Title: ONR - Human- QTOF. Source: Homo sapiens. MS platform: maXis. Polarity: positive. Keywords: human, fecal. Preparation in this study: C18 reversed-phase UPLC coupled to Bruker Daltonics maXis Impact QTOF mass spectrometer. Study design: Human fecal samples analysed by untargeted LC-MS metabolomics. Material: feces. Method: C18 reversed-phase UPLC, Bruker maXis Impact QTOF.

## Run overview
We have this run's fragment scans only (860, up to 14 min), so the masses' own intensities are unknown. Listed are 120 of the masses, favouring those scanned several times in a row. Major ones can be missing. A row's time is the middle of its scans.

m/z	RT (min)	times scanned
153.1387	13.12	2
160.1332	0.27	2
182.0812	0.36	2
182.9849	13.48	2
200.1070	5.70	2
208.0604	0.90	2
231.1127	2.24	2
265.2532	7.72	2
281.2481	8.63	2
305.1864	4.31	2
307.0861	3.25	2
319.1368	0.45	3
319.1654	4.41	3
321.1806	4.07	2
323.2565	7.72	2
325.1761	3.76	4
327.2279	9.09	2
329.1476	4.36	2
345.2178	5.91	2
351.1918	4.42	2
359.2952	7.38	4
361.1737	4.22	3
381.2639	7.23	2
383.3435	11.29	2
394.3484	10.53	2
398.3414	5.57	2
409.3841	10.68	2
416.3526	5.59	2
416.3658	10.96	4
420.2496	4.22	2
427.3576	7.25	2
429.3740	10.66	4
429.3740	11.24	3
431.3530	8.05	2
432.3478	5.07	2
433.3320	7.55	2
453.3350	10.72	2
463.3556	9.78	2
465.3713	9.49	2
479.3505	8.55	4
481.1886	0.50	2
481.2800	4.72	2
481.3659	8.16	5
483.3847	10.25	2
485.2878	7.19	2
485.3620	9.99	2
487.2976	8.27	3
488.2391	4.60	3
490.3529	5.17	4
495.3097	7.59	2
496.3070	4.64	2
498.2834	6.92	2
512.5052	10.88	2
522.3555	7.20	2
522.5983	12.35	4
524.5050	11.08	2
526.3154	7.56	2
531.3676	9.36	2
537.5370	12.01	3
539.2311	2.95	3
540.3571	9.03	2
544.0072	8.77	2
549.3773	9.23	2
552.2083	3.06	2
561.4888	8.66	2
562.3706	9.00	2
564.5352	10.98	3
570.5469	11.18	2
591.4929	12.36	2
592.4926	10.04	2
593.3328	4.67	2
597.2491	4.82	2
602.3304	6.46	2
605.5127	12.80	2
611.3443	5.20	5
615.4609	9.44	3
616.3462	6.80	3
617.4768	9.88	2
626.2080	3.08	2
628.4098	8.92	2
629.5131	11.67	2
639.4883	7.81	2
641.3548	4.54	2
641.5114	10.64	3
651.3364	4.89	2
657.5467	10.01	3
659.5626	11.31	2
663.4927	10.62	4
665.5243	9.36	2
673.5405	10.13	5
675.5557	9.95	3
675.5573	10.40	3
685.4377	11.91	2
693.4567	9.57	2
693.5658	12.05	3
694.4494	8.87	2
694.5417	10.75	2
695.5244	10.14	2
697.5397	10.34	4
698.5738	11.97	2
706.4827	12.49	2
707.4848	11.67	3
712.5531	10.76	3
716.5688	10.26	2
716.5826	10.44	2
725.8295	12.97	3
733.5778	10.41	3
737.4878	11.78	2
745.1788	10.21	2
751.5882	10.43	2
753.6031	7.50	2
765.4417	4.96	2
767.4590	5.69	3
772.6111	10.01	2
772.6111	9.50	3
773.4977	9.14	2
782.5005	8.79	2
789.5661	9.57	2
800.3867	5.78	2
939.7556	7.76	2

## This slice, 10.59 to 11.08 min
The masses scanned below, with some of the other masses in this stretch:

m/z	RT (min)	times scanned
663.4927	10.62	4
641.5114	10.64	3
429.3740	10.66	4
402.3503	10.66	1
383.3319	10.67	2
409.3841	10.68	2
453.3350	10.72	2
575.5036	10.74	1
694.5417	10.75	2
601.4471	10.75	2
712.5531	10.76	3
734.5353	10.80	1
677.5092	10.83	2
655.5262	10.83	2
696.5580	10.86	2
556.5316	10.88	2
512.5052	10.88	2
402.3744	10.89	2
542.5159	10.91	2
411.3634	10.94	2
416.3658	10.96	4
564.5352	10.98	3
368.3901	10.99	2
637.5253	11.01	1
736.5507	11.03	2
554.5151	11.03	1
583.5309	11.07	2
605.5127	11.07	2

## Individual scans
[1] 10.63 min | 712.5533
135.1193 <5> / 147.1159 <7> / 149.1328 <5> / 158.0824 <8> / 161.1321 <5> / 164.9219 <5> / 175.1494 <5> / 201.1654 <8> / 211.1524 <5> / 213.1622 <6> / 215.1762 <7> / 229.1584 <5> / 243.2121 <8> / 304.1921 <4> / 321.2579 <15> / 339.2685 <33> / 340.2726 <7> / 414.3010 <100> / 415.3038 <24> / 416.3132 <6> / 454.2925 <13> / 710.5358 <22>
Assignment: [M+H]+ of C44H73NO6; a weak lead is CCCCCC=CCC=CCCCCCCCC(=O)OC1CCC2(C)C(CCC3C2CC(O)C2(C)C(C(C)CCC(=O)NCC(=O)O)CCC32)C1 or something close to it. Confidence 0.58. Class: Steroids and steroid derivatives.
Peak assignments: 414.3010 C26H40NO3+; 339.2685 C24H35O+; 321.2579 C24H33+; 304.1921 C18H26NO3+; 243.2121 C18H27+; 229.1584 C16H21O+; 161.1321 C12H17+; 149.1328 C11H17+

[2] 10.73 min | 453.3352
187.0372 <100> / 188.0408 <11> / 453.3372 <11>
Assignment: Best ion formula, uncertain: C28H46NaO3+. Confidence 0.58.
Peak assignments: 453.3372 precursor; 187.0372 C9H8NaO3+
Ranked candidates for C28H46O3 [M+Na]+: Cc1c(O)cc2c(c1C=O)OC(C)(CCCC(C)CCCC(C)CCCC(C)C)CC2 0.11; Cc1cc(O)c(C=O)c2c1OC(C)(CCCC(C)CCCC(C)CCCC(C)C)CC2 0.10; CC(=O)c1c(O)ccc2c1OC(C)(CCCC(C)CCCC(C)CCCC(C)C)CC2 0.06; CC(=O)c1cc2c(cc1O)OC(C)(CCCC(C)CCCC(C)CCCC(C)C)CC2 0.04; not listed 0.69

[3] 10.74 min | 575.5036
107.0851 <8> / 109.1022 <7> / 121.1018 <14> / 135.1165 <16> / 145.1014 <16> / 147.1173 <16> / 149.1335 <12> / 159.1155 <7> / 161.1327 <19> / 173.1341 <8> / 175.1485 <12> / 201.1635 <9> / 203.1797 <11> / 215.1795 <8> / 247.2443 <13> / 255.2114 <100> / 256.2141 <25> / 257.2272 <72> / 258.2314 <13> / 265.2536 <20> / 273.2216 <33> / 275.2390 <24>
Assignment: Best ion formula, uncertain: C37H67O4+. Confidence 0.80.
Peak assignments: 273.2216 C19H29O+; 265.2536 C18H33O+; 257.2272 C19H29+; 255.2114 C19H27+; 215.1795 C16H23+; 203.1797 C15H23+; 201.1635 C15H21+; 175.1485 C13H19+; 161.1327 C12H17+; 149.1335 C11H17+; 147.1173 C11H15+; 145.1014 C11H13+; 135.1165 C10H15+; 121.1018 C9H13+; 109.1022 C8H13+; 107.0851 C8H11+

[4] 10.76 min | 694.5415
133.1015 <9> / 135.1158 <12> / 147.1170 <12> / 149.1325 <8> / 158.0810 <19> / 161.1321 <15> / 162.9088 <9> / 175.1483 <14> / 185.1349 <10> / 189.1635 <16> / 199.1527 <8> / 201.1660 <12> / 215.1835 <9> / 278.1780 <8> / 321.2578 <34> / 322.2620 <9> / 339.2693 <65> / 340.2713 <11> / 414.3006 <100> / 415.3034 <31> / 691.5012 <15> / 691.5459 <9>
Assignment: [M+H-H2O]+ of C44H73NO6; a weak lead is CCCCCC=CCC=CCCCCCCCC(=O)OC1CCC2(C)C(CCC3C2CC(O)C2(C)C(C(C)CCC(=O)NCC(=O)O)CCC32)C1 or something close to it. Confidence 0.55.
Peak assignments: 414.3006 C26H40NO3+; 339.2693 C24H35O+; 321.2578 C24H33+; 189.1635 C14H21+; 175.1483 C13H19+; 161.1321 C12H17+; 158.0810 C7H12NO3+; 149.1325 C11H17+; 147.1170 C11H15+; 133.1015 C10H13+

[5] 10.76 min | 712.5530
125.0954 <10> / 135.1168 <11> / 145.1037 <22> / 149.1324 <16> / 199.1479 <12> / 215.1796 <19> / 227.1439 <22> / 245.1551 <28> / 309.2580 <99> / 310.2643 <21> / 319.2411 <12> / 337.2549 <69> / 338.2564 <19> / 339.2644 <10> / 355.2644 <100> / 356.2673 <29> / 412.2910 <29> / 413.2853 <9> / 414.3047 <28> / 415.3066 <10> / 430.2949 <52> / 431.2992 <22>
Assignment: Ion C44H74NO6+, likely [M+H]+ of C44H73NO6; structure open. Confidence 0.91. Class: Steroids and steroid derivatives.
Peak assignments: 430.2949 C26H40NO4+; 355.2644 C24H35O2+; 319.2411 C24H31+; 309.2580 C23H33+; 245.1551 C16H21O2+; 227.1439 C16H19O+; 215.1796 C16H23+; 199.1479 C15H19+; 149.1324 C11H17+; 135.1168 C10H15+; 125.0954 C8H13O+
Ranked candidates for C44H73NO6 [M+H]+: CCCCCCCCC=CCCCCCCCC(=O)OC1CCC2(C)C(CCC3C2CC(=O)C2(C)C(C(C)CCC(=O)NCC(=O)O)CCC32)C1 (in silico) 0.16; not listed 0.84

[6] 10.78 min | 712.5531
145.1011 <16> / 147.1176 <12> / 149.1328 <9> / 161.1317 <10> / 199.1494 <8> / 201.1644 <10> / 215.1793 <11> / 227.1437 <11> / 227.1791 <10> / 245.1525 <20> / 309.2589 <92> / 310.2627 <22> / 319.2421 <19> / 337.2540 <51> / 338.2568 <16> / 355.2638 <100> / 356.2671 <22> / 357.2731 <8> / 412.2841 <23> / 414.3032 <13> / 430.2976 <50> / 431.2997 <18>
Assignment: Ion C44H74NO6+, likely [M+H]+ of C44H73NO6; structure open. Confidence 0.91.
Peak assignments: 430.2976 C26H40NO4+; 412.2841 C26H38NO3+; 355.2638 C24H35O2+; 337.2540 C24H33O+; 319.2421 C24H31+; 309.2589 C23H33+; 227.1791 C17H23+; 227.1437 C16H19O+; 215.1793 C16H23+; 201.1644 C15H21+; 161.1317 C12H17+; 149.1328 C11H17+; 147.1176 C11H15+; 145.1011 C11H13+
Ranked candidates for C44H73NO6 [M+H]+: CCCCCCCCC=CCCCCCCCC(=O)OC1CCC2(C)C(CCC3C2CC(=O)C2(C)C(C(C)CCC(=O)NCC(=O)O)CCC32)C1 (in silico) 0.16; not listed 0.84

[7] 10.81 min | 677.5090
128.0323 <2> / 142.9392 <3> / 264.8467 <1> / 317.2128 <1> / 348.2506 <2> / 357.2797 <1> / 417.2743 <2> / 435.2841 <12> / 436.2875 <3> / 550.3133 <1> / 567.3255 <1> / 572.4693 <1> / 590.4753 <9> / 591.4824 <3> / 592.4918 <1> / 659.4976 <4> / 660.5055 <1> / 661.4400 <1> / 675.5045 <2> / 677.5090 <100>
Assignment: Ion C37H70N2NaO7+, likely [M+Na]+ of C37H70N2O7; structure open. Confidence 0.97. Class: Carboxylic acids and derivatives.
Peak assignments: 660.5055 C37H69N2NaO6+•; 659.4976 C37H68N2NaO6+ loss of H2O; 590.4753 C34H65NNaO5+ loss of C3H5NO2; 572.4693 C36H62NO4+; 435.2841 C22H40N2NaO5+; 417.2743 C22H38N2NaO4+; 357.2797 C24H37O2+; 348.2506 C19H35NNaO3+; 317.2128 C20H29O3+; 128.0323 C3H7NNaO3+
Ranked candidates for C37H70N2O7 [M+Na]+: CC(C)CCCCCCCCCCCC(=O)OC(CCCCCCCCCCCC(C)C)CC(=O)NCC(=O)NC(CO)C(=O)O 0.48; NAGlySer 15:0/17:0, CCCCCCCCCCCCCCC(=O)OC(CCCCCCCC)CCCCCCCC(=O)NCC(=O)NC(CO)C(=O)O 0.07; CCCC(C)CCCCCCCCCC(CC(=O)NCC(=O)NC(CO)C(=O)O)OC(=O)CCCCCCCCCCCC(C)C 0.05; not listed 0.40

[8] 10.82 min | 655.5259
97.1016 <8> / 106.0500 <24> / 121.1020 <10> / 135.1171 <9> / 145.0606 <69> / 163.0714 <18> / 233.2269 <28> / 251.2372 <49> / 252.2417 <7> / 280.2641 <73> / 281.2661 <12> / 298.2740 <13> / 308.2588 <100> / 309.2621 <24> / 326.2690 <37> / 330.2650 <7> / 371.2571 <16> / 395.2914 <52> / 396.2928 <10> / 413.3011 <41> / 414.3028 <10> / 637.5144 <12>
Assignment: Elutes with scan 7, and the two masses fit one molecule, C37H70N2O7, as [M+Na]+ there and [M+H]+ here. The ion is then C37H71N2O7+.
Peak assignments: 637.5144 C37H69N2O6+ loss of H2O; 413.3011 C22H41N2O5+; 395.2914 C22H39N2O4+; 330.2650 C18H36NO4+; 326.2690 C19H36NO3+; 308.2588 C19H34NO2+; 298.2740 C18H36NO2+; 280.2641 C18H34NO+; 251.2372 C17H31O+; 233.2269 C17H29+; 163.0714 C5H11N2O4+; 145.0606 C5H9N2O3+; 135.1171 C10H15+; 121.1020 C9H13+; 106.0500 C3H8NO3+; 97.1016 C7H13+
Ranked candidates for C37H70N2O7 [M+H]+: CC(C)CCCCCCCCCCCC(=O)OC(CCCCCCCCCCCC(C)C)CC(=O)NCC(=O)NC(CO)C(=O)O 0.49; NAGlySer 15:0/17:0, CCCCCCCCCCCCCCC(=O)OC(CCCCCCCC)CCCCCCCC(=O)NCC(=O)NC(CO)C(=O)O 0.05; not listed 0.46

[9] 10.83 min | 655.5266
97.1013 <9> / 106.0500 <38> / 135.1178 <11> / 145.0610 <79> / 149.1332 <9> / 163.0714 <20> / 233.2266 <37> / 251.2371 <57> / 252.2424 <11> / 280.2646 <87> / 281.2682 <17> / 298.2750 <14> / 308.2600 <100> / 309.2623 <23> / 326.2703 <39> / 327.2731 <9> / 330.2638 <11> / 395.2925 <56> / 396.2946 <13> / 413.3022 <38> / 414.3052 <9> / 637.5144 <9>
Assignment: Appears at about the same time as scan 7, and the two masses fit one molecule, C37H70N2O7, as [M+Na]+ there and [M+H]+ here. So this ion is probably C37H71N2O7+.
Peak assignments: 637.5144 C37H69N2O6+ loss of H2O; 413.3022 C22H41N2O5+; 395.2925 C22H39N2O4+; 330.2638 C18H36NO4+; 326.2703 C19H36NO3+; 308.2600 C19H34NO2+; 298.2750 C18H36NO2+; 280.2646 C18H34NO+; 251.2371 C17H31O+; 233.2266 C17H29+; 163.0714 C5H11N2O4+; 149.1332 C11H17+; 145.0610 C5H9N2O3+; 135.1178 C10H15+; 106.0500 C3H8NO3+; 97.1013 C7H13+
Ranked candidates for C37H70N2O7 [M+H]+: CC(C)CCCCCCCCCCCC(=O)OC(CCCCCCCCCCCC(C)C)CC(=O)NCC(=O)NC(CO)C(=O)O 0.49; NAGlySer 15:0/17:0, CCCCCCCCCCCCCCC(=O)OC(CCCCCCCC)CCCCCCCC(=O)NCC(=O)NC(CO)C(=O)O 0.05; not listed 0.46

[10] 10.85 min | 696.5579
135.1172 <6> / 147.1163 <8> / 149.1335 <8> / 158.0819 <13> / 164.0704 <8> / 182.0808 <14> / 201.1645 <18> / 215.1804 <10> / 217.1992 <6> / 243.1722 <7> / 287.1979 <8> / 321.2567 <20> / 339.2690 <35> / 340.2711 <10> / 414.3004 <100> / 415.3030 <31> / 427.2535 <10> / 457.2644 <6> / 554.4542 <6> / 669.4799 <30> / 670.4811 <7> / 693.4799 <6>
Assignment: Best ion formula, uncertain: C44H74NO5+. Confidence 0.76.
Peak assignments: 414.3004 C26H40NO3+; 339.2690 C24H35O+; 321.2567 C24H33+; 215.1804 C16H23+; 201.1645 C15H21+; 182.0808 C9H12NO3+; 164.0704 C9H10NO2+; 158.0819 C7H12NO3+; 149.1335 C11H17+; 147.1163 C11H15+; 135.1172 C10H15+

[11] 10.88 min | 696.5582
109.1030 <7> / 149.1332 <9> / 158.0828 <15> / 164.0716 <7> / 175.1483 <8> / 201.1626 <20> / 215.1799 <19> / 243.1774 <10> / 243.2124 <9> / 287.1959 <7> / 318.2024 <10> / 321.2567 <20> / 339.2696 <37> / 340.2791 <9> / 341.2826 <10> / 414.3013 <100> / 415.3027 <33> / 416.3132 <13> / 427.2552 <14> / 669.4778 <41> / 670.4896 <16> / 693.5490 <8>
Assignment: Ion C44H74NO5+, likely [M+H-H2O]+ of C44H75NO6; structure open. A better scan would help confirm this. Confidence 0.75.
Peak assignments: 414.3013 C26H40NO3+; 339.2696 C24H35O+; 321.2567 C24H33+; 215.1799 C16H23+; 175.1483 C13H19+; 164.0716 C9H10NO2+; 149.1332 C11H17+
Ranked candidates for C44H75NO6 [M+H-H2O]+: CCCCCCCCC=CCCCCCCCC(=O)OC1CCC2(C)C(CCC3C2CC(O)C2(C)C(C(C)CCC(=O)NCC(=O)O)CCC32)C1 (in silico) 0.12; not listed 0.88

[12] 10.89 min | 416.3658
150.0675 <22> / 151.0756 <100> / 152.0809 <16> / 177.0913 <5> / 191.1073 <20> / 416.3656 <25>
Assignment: Tentative formulas, best first: C24H51NO2P+ 0.08.

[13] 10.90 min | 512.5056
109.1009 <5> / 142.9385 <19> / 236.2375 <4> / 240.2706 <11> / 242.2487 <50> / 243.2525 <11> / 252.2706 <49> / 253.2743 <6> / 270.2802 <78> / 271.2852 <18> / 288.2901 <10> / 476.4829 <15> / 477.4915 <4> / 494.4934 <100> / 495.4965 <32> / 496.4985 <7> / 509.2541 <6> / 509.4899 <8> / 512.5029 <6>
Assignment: Ion C32H66NO3+, likely [M+H]+ of C32H65NO3; structure open. Confidence 0.98. Class: Sphingolipids.
Peak assignments: 512.5029 precursor; 494.4934 C32H64NO2+ loss of H2O; 476.4829 C32H62NO+ loss of 2 H2O; 288.2901 C17H38NO2+; 270.2802 C17H36NO+; 242.2487 C15H32NO+; 236.2375 C16H30N+; 109.1009 C8H13+

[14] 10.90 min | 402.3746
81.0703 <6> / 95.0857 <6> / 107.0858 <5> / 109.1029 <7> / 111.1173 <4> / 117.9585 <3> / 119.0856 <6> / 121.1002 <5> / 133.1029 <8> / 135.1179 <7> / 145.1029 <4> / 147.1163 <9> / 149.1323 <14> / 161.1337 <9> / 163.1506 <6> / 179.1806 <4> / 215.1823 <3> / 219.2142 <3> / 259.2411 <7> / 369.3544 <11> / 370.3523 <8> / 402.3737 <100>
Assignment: Low-mass fragments fit 149.1323 C11H17+, 147.1163 C11H15+, 119.0856 C9H11+, 111.1173 C8H15+, 107.0858 C8H11+, 95.0857 C7H11+, 81.0703 C6H9+.

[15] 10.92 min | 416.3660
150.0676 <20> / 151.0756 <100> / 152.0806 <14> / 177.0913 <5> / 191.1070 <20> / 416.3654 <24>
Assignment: Tentative formulas, best first: C24H51NO2P+ 0.12.

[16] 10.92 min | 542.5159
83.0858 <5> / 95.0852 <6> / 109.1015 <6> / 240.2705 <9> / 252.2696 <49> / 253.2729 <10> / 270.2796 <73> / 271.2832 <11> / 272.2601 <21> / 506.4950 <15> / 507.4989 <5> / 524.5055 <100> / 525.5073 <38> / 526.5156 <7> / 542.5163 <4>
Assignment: Ion C33H68NO4+, likely [M+H]+ of C33H67NO4; structure open. Confidence 0.99. Class: Sphingolipids.
Peak assignments: 542.5163 precursor; 524.5055 C33H66NO3+ loss of H2O; 506.4950 C33H64NO2+ loss of 2 H2O; 272.2601 C16H34NO2+; 270.2796 C17H36NO+; 252.2696 C17H34N+; 109.1015 C8H13+; 95.0852 C7H11+; 83.0858 C6H11+

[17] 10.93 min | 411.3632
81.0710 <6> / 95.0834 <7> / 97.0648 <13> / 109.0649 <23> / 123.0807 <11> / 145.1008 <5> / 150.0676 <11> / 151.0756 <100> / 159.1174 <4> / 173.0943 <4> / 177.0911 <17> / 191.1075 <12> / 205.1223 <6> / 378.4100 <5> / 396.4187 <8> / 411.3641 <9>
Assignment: Best ion formula, uncertain: C29H47O+. This ion alone may not settle the call. Much of the strong signal is not assigned to this ion.

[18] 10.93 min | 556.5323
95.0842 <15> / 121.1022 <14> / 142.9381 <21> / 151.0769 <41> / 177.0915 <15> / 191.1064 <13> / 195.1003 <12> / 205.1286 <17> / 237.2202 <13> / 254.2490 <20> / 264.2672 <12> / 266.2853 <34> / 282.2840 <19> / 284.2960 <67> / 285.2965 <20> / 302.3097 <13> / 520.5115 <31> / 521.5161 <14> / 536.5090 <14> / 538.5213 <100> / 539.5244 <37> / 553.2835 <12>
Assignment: Best ion formula, uncertain: C34H70NO4+. A better scan would help confirm this.

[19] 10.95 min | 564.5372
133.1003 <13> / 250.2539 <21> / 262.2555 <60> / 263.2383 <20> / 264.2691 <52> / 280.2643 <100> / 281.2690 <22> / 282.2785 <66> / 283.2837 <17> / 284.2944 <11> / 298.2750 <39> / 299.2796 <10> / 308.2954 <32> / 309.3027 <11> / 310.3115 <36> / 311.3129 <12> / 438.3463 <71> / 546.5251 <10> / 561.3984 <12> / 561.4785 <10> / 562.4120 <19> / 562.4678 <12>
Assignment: Lipid: Cer 36:2;O2 (C36H69NO3, [M+H]+).
Peak assignments: 546.5251 C36H68NO2+ loss of H2O; 310.3115 C20H40NO+; 308.2954 C20H38NO+; 298.2750 C18H36NO2+; 284.2944 C18H38NO+; 282.2785 C18H36NO+; 280.2643 C18H34NO+; 264.2691 C18H34N+; 263.2383 C18H31O+; 250.2539 C17H32N+

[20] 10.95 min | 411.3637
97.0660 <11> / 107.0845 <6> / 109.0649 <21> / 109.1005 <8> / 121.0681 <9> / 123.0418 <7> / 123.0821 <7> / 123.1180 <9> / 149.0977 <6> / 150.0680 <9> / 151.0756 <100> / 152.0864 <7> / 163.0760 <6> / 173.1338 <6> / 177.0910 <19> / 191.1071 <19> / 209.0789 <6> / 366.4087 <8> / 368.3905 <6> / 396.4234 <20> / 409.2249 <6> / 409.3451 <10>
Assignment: Best ion formula, uncertain: C29H47O+. This spectrum alone may not be enough to confirm it. Much of the strong signal is not assigned to this ion.

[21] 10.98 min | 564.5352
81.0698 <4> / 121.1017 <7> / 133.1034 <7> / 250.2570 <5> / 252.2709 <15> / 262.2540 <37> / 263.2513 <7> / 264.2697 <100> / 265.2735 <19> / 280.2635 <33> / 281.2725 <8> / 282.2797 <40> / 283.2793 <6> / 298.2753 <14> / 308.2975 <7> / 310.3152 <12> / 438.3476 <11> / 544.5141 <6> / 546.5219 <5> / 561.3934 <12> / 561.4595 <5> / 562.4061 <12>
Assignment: Lipid: Cer 36:2;O2 (C36H69NO3, [M+H]+). Only the total of carbons and double bonds is known.
Peak assignments: 298.2753 C18H36NO2+; 282.2797 C18H36NO+; 280.2635 C18H34NO+; 264.2697 C18H34N+; 262.2540 C18H32N+; 121.1017 C9H13+; 81.0698 C6H9+

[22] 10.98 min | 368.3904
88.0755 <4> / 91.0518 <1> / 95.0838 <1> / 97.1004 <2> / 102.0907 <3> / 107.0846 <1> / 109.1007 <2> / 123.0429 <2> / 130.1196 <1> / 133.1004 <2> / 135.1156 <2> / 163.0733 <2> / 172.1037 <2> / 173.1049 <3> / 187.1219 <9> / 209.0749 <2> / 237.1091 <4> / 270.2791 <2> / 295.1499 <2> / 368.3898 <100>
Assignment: Best ion formula, uncertain: C24H50NO+. This spectrum alone may not be enough to confirm it.

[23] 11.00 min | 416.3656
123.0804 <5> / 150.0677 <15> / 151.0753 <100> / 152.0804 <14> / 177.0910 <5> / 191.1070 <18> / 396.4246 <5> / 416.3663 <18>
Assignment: Tentative formulas, best first: C24H51NO2P+ 0.12.

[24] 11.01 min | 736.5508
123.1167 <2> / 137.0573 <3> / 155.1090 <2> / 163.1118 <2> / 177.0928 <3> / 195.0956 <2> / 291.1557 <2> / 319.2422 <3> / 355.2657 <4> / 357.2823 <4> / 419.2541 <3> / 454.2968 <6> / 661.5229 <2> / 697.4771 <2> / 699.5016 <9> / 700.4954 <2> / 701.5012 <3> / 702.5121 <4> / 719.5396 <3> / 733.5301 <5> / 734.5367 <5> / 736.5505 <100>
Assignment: Composition C44H75NNaO6+; not identified further. This ion alone may not settle the call.

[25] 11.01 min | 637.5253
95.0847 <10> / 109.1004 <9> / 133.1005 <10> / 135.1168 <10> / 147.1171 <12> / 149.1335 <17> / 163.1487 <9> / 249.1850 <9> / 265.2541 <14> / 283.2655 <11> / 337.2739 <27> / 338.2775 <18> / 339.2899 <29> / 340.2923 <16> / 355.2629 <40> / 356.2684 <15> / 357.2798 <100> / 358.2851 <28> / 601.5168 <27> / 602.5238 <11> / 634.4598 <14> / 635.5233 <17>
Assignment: Low-mass fragments fit 163.1487 C12H19+, 149.1335 C11H17+, 147.1171 C11H15+, 135.1168 C10H15+.

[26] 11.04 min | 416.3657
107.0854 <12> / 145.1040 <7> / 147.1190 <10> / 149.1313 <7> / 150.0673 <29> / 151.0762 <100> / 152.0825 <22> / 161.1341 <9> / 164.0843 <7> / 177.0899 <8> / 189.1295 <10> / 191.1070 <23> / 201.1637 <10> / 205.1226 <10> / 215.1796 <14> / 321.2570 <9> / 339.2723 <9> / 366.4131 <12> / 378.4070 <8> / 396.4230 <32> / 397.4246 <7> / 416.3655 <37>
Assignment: Low-mass fragments fit 151.0762 C9H11O2+, 107.0854 C8H11+.

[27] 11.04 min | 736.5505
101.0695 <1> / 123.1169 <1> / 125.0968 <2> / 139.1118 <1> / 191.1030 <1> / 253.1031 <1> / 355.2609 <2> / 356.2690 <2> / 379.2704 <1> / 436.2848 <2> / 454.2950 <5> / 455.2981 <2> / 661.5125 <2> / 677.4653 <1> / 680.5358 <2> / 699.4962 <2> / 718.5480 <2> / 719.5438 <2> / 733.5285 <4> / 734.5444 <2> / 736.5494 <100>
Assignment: Best ion formula, uncertain: C44H75NNaO6+. Confidence 0.52.
Peak assignments: 719.5438 C44H74NNaO5+•; 436.2848 C26H39NNaO3+; 356.2690 C22H37NaO2+•; 355.2609 C22H36NaO2+; 139.1118 C9H15O+; 125.0968 C8H13O+; 123.1169 C9H15+
Ranked candidates for C44H75NO6 [M+Na]+: CCCCCCCCC=CCCCCCCCC(=O)OC1CCC2(C)C(CCC3C2CC(O)C2(C)C(C(C)CCC(=O)NCC(=O)O)CCC32)C1 (in silico) 0.17; not listed 0.83

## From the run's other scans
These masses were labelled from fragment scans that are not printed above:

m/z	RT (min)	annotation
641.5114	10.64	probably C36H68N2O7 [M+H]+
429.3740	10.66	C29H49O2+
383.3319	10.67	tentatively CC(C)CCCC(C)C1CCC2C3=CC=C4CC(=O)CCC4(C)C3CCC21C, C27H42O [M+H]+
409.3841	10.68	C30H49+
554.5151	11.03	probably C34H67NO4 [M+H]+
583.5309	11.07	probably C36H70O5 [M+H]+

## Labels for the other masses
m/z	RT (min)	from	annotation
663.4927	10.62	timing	probably [M+Na]+ of the molecule that gives 641.5114 (C36H68N2O7)
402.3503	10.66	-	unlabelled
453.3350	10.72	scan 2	tentatively C28H46NaO3+
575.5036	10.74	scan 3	tentatively C37H67O4+
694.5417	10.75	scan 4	tentatively CCCCCC=CCC=CCCCCCCCC(=O)OC1CCC2(C)C(CCC3C2CC(O)C2(C)C(C(C)CCC(=O)NCC(=O)O)CCC32)C1 or an isomer, C44H73NO6 [M+H-H2O]+
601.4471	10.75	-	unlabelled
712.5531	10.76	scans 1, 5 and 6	tentatively CCCCCC=CCC=CCCCCCCCC(=O)OC1CCC2(C)C(CCC3C2CC(O)C2(C)C(C(C)CCC(=O)NCC(=O)O)CCC32)C1 or an isomer, C44H73NO6 [M+H]+
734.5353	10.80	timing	probably [M+Na]+ of the molecule that gives 712.5531 (C44H73NO6)
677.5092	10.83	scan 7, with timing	probably [M+Na]+ of the molecule that gives 655.5262 (C37H70N2O7)
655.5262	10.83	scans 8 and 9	probably C37H70N2O7 [M+H]+
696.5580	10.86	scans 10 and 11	probably C44H75NO6 [M+H-H2O]+
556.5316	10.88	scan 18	tentatively C34H70NO4+
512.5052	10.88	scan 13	probably C32H65NO3 [M+H]+
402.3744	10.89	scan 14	unlabelled
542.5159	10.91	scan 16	probably C33H67NO4 [M+H]+
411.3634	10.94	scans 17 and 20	tentatively C29H47O+ (the spectrum may be mixed)
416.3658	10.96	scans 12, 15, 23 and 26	unlabelled
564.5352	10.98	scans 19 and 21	Cer 36:2;O2, C36H69NO3 [M+H]+
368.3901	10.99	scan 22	tentatively C24H50NO+
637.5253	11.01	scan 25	unlabelled
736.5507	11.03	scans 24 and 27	probably C44H75NNaO6+
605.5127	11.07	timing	probably [M+Na]+ of the molecule that gives 583.5309 (C36H70O5)

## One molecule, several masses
- At 10.64 min, 2 masses probably come from one molecule, C36H68N2O7: 641.5114 [M+H]+ and 663.4927 [M+Na]+.
- At 10.76 min, 2 masses probably come from one molecule, tentatively CCCCCC=CCC=CCCCCCCCC(=O)OC1CCC2(C)C(CCC3C2CC(O)C2(C)C(C(C)CCC(=O)NCC(=O)O)CCC32)C1 or an isomer (C44H73NO6): 712.5531 [M+H]+ and 734.5353 [M+Na]+.
- At 10.83 min, 2 masses probably come from one molecule, C37H70N2O7: 655.5262 [M+H]+ and 677.5092 [M+Na]+.
- At 11.07 min, 2 masses probably come from one molecule, C36H70O5: 583.5309 [M+H]+ and 605.5127 [M+Na]+.